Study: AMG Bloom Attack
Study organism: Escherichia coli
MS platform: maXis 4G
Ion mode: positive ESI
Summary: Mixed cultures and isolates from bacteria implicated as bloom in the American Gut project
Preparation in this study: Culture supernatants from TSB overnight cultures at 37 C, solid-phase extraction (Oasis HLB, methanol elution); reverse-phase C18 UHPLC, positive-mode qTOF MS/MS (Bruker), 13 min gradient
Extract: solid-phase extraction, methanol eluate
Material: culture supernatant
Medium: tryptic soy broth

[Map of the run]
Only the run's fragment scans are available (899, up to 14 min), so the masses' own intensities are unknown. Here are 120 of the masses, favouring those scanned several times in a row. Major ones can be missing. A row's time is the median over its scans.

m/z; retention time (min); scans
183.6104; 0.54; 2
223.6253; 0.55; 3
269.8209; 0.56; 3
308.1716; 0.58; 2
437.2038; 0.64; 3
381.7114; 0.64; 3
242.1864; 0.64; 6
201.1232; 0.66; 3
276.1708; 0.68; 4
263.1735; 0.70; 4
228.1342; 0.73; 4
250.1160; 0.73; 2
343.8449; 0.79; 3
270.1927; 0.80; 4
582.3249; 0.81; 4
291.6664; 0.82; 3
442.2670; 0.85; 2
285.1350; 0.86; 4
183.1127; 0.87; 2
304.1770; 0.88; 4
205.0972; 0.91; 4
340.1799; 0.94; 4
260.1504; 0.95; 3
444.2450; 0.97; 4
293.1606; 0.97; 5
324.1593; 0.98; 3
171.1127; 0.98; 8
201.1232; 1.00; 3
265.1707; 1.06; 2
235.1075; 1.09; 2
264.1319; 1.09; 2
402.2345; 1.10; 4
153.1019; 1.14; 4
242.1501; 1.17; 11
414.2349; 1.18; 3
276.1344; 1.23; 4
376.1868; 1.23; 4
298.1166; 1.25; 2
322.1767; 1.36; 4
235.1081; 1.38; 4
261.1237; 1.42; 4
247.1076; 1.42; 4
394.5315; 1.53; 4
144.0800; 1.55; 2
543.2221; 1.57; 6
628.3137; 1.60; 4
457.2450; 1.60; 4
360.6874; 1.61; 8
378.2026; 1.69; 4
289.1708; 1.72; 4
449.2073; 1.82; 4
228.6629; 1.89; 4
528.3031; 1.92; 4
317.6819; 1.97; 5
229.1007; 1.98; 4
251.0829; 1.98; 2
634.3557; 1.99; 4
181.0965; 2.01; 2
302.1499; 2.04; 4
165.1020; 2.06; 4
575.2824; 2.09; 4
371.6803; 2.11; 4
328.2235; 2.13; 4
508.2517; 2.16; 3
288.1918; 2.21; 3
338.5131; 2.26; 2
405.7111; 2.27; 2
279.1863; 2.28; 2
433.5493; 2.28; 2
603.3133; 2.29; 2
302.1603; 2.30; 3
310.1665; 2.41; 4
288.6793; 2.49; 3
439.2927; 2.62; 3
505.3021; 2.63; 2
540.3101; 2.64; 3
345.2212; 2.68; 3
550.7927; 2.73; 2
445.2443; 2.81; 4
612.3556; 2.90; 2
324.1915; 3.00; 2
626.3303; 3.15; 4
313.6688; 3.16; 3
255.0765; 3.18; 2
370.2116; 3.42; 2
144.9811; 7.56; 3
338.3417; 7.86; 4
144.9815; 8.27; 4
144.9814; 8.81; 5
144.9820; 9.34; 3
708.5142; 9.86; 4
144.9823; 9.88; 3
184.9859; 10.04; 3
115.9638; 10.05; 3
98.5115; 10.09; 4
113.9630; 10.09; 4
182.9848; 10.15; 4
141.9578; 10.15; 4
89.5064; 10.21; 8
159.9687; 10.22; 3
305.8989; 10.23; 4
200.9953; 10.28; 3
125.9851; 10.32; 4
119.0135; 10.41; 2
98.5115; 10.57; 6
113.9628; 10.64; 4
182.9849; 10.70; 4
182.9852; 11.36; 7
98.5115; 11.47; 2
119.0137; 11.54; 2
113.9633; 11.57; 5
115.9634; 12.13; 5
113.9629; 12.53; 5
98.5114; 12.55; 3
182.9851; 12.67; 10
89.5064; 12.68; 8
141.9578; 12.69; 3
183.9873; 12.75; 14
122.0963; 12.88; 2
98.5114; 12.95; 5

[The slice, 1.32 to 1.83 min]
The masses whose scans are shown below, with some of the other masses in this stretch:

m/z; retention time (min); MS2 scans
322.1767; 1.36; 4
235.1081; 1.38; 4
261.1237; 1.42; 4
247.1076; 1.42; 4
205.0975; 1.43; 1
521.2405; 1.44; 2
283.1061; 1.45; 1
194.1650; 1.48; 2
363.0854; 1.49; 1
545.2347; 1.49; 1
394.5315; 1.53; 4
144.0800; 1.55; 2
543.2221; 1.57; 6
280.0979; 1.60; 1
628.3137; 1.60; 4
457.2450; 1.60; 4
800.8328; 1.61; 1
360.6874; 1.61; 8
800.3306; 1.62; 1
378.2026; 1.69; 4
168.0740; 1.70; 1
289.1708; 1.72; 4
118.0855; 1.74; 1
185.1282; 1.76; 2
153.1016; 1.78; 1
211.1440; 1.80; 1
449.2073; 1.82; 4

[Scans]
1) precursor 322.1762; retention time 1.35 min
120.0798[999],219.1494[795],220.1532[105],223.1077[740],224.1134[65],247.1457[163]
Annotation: [M+H]+ of C16H23N3O4; probably Val-Phe-Gly, CC(C)C(N)C(=O)NC(Cc1ccccc1)C(=O)NCC(=O)O or a near isomer.
Peak assignments:
  m/z 247.1457 C14H19N2O2+ (C2H5NO2 lost)
  m/z 223.1077 C11H15N2O3+ (C5H9NO lost)
  m/z 219.1494 C13H19N2O+
  m/z 120.0798 C8H10N+

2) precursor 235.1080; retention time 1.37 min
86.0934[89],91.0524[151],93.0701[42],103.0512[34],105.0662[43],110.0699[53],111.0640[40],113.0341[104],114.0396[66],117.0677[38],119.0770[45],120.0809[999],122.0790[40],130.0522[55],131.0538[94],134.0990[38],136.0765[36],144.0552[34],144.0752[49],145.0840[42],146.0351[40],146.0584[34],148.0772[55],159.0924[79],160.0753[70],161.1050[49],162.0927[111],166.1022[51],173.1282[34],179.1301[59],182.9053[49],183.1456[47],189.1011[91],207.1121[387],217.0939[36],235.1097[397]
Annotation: [M+H]+ of C12H14N2O3; probably CYCLO(-PHE-SER), O=C1NC(Cc2ccccc2)C(=O)NC1CO or a near isomer.
Peak assignments:
  m/z 235.1097 C12H15N2O3+ precursor
  m/z 207.1121 C11H15N2O2+ (CO lost)
  m/z 189.1011 C11H13N2O+ (CH2O2 lost)
  m/z 160.0753 C10H10NO+ (C2H5NO2 lost)
  m/z 159.0924 C10H11N2+ (C2H4O3 lost)
  m/z 120.0809 C8H10N+
  m/z 113.0341 C4H5N2O2+
  m/z 105.0662 C3H9N2O2+
  m/z 93.0701 C7H9+
  m/z 91.0524 C7H7+

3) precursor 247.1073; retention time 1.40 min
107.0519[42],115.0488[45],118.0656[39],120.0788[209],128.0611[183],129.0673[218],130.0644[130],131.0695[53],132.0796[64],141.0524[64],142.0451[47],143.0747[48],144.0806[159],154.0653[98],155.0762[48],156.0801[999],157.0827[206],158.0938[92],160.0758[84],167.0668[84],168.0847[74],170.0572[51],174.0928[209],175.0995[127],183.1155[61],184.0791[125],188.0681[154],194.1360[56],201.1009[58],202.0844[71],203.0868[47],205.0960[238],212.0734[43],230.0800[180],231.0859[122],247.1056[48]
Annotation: Tentatively O=C(O)C1Cc2c([nH]c3ccccc23)C(CO)N1 (C13H14N2O3, [M+H]+).
Structure candidates for C13H14N2O3 [M+H]+, most likely first:
  O=C(O)C1Cc2c([nH]c3ccccc23)C(CO)N1 0.64
  3-amino-5-(hydroxymethyl)-4-(1H-indol-3-yl)oxolan-2-one, NC1C(=O)OC(CO)C1c1c[nH]c2ccccc12 0.04
  something else 0.32
Peak assignments:
  m/z 247.1056 C13H15N2O3+ precursor
  m/z 230.0800 C13H12NO3+ (NH3 lost)
  m/z 205.0960 C11H13N2O2+ (C2H2O lost)
  m/z 202.0844 C12H12NO2+ (CH3NO lost)
  m/z 201.1009 C12H13N2O+ (CH2O2 lost)
  m/z 160.0758 C10H10NO+ (C3H5NO2 lost)
  m/z 156.0801 C11H10N+ (C2H5NO3 lost)
  m/z 154.0653 C11H8N+ (C2H7NO3 lost)
  m/z 144.0806 C10H10N+
  m/z 132.0796 C9H10N+
  m/z 130.0644 C9H8N+
  m/z 120.0788 C8H10N+
  m/z 115.0488 C4H7N2O2+

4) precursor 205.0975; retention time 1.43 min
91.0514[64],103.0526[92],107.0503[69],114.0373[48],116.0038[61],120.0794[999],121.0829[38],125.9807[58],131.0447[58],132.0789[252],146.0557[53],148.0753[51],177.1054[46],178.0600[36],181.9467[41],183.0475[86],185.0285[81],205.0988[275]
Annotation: Likely formula C11H12N2O2 ([M+H]+, ion C11H13N2O2+). This scan alone may not settle the call.
Peak assignments:
  m/z 205.0988 C11H13N2O2+ precursor
  m/z 148.0753 C9H10NO+ (C2H3NO lost)
  m/z 132.0789 C9H10N+ (C2H3NO2 lost)
  m/z 120.0794 C8H10N+ (C3H3NO2 lost)
  m/z 107.0503 C7H7O+ (C4H6N2O lost)
  m/z 103.0526 C8H7+
  m/z 91.0514 C2H7N2O2+

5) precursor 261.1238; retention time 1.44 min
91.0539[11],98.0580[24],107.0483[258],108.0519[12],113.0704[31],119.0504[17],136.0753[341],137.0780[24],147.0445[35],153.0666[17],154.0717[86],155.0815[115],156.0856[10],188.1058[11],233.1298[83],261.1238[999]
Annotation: Level 2: cyclo(tyrosyl-prolyl) | C14H16N2O3 | [M+H]+ | O=C1C(Cc2ccc(O)cc2)N=C(O)C2CCCN12.
Peak assignments:
  m/z 261.1238 C14H17N2O3+ precursor
  m/z 233.1298 C13H17N2O2+ (CO lost)
  m/z 188.1058 C12H14NO+ (C2H3NO2 lost)
  m/z 155.0815 C7H11N2O2+ (piece *C1N=C(O)C2CCCN2C1=O)
  m/z 153.0666 C7H9N2O2+ (piece *C1N=C(O)C2CCCN2C1=O)
  m/z 147.0445 C9H7O2+
  m/z 136.0753 C8H10NO+ tyrosine immonium
  m/z 119.0504 C8H7O+
  m/z 113.0704 C5H9N2O+
  m/z 107.0483 C7H7O+ hydroxybenzyl
  m/z 91.0539 C7H7+ benzyl/tropylium

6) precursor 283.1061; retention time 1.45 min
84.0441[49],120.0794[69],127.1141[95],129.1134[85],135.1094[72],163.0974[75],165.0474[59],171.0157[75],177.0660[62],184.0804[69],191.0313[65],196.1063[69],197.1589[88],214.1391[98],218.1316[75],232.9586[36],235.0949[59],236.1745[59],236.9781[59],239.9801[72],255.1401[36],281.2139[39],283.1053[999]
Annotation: Elutes with scan 5, and together they fit one molecule, C14H16N2O3, as [M+H]+ there and [M+Na]+ here. So this ion is probably C14H16N2NaO3+.

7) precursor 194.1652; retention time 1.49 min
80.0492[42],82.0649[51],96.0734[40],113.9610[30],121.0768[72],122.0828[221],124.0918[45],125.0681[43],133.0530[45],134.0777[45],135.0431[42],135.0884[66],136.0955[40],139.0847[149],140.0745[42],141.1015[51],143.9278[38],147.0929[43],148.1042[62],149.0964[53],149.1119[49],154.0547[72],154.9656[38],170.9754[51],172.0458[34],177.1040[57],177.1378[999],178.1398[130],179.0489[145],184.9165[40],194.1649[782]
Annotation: Likely formula C11H19N3 ([M+H]+, ion C11H20N3+). This scan alone may not settle the call.
Peak assignments:
  m/z 194.1649 C11H20N3+ precursor
  m/z 177.1378 C11H17N2+ (NH3 lost)
  m/z 121.0768 C7H9N2+ (C4H11N lost)
  m/z 82.0649 C5H8N+
  m/z 80.0492 C5H6N+

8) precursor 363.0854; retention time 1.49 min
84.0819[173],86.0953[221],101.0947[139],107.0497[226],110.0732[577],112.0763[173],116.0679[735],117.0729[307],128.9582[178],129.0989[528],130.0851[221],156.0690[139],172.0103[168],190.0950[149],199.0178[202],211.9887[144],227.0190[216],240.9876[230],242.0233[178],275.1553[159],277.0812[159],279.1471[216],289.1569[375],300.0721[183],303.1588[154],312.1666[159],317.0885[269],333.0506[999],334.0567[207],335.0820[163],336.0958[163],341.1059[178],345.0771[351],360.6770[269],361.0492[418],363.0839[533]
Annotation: By mass alone: 86.0953 C5H12N+, 84.0819 C5H10N+. No confident formula. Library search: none.

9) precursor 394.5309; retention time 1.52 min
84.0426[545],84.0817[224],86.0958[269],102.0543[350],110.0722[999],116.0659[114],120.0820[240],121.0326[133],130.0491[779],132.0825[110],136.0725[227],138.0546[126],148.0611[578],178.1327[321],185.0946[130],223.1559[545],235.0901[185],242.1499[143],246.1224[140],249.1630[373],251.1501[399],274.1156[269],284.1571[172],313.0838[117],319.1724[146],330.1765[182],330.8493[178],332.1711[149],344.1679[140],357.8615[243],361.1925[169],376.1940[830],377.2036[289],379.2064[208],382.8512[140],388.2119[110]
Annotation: By mass alone: 102.0543 C4H8NO2+, 86.0958 C5H12N+, 84.0817 C5H10N+. No confident formula. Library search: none.

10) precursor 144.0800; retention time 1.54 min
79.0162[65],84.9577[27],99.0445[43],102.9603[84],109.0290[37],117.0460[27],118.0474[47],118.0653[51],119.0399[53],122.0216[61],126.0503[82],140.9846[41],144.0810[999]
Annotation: Composition C10H10N+; not identified further. This scan alone may not settle the call.

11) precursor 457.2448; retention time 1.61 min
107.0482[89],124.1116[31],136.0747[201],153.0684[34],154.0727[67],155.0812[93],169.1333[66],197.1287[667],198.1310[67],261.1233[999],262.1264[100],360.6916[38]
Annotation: [M+H]+ of C24H32N4O5; a weak lead is Mabetailiamide, CC(C)C1NC(=O)C2CCCN2C(=O)C(Cc2ccc(O)cc2)NC(=O)C2CCCN2C1=O or something close to it.
Peak assignments:
  m/z 261.1233 C14H17N2O3+
  m/z 197.1287 C10H17N2O2+
  m/z 169.1333 C9H17N2O+
  m/z 155.0812 C7H11N2O2+
  m/z 136.0747 C8H10NO+
  m/z 107.0482 C7H7O+

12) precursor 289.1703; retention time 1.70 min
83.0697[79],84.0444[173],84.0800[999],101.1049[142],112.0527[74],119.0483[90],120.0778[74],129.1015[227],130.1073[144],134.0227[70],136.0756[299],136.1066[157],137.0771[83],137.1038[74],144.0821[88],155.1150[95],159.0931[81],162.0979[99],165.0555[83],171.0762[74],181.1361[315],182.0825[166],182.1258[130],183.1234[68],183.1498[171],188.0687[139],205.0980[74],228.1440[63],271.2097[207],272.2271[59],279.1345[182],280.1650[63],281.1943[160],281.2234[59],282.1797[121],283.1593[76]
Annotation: By mass alone: 84.0800 C5H10N+, 84.0444 C4H6NO+. No confident formula. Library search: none.

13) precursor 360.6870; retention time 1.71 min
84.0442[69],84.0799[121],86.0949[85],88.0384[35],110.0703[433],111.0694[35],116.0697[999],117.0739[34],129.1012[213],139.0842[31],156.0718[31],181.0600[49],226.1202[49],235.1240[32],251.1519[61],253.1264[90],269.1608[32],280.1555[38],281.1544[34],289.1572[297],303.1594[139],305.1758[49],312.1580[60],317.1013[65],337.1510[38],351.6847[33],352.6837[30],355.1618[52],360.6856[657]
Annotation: By mass alone: 116.0697 C5H10NO2+, 86.0949 C5H12N+, 84.0799 C5H10N+. No confident formula. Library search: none.

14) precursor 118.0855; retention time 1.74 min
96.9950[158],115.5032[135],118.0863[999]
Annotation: Ion formula probably C5H12NO2+. This scan alone may not settle the call.

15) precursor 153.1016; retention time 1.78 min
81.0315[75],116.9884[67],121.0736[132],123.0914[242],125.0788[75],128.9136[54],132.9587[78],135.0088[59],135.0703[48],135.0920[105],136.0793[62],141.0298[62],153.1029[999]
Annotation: Ion formula probably C8H13N2O+.

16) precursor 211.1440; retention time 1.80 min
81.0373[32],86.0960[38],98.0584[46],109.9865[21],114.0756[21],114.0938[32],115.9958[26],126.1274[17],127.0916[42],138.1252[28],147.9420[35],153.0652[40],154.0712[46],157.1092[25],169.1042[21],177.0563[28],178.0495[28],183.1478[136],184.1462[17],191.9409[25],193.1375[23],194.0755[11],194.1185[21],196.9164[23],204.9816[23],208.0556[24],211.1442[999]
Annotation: [M+H]+ of C11H18N2O2; a weak lead is Cyclo(proline-leucine), CC(C)CC1NC(=O)C2CCCN2C1=O or something close to it.

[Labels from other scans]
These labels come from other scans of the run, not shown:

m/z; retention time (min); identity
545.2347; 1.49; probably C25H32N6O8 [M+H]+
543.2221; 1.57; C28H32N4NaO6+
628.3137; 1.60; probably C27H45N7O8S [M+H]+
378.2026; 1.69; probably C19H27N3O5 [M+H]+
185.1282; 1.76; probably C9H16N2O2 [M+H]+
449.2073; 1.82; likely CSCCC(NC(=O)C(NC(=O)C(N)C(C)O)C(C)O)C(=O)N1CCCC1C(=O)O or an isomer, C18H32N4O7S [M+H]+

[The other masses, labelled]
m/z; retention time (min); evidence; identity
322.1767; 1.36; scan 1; likely Val-Phe-Gly or an isomer, C16H23N3O4 [M+H]+
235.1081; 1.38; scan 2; likely CYCLO(-PHE-SER) or an isomer, C12H14N2O3 [M+H]+
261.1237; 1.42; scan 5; putatively cyclo(tyrosyl-prolyl), C14H16N2O3 [M+H]+
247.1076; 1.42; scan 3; tentatively O=C(O)C1Cc2c([nH]c3ccccc23)C(CO)N1, C13H14N2O3 [M+H]+
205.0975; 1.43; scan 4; probably C11H12N2O2 [M+H]+
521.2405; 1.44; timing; probably [2M+H]+ of the molecule that gives 261.1237 (putatively cyclo(tyrosyl-prolyl))
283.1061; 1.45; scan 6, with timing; probably [M+Na]+ of the molecule that gives 261.1237 (putatively cyclo(tyrosyl-prolyl))
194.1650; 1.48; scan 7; probably C11H19N3 [M+H]+
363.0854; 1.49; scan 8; unknown
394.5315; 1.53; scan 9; unknown
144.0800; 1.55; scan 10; probably C10H10N+
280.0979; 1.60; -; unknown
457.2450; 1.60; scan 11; tentatively Mabetailiamide or an isomer, C24H32N4O5 [M+H]+
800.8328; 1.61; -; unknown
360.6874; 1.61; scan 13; unknown
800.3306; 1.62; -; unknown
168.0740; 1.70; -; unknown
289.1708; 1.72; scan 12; unknown
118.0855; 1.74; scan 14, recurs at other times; tentatively C5H12NO2+ (perhaps background, or a peak's tail)
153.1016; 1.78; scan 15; tentatively C8H13N2O+
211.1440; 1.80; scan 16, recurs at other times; tentatively Cyclo(proline-leucine) or an isomer, C11H18N2O2 [M+H]+ (perhaps background, or a peak's tail)

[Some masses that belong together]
- At 1.42 min, 3 masses probably come from one molecule, putatively cyclo(tyrosyl-prolyl) (C14H16N2O3): 261.1237 [M+H]+, 283.1061 [M+Na]+ and 521.2405 [2M+H]+.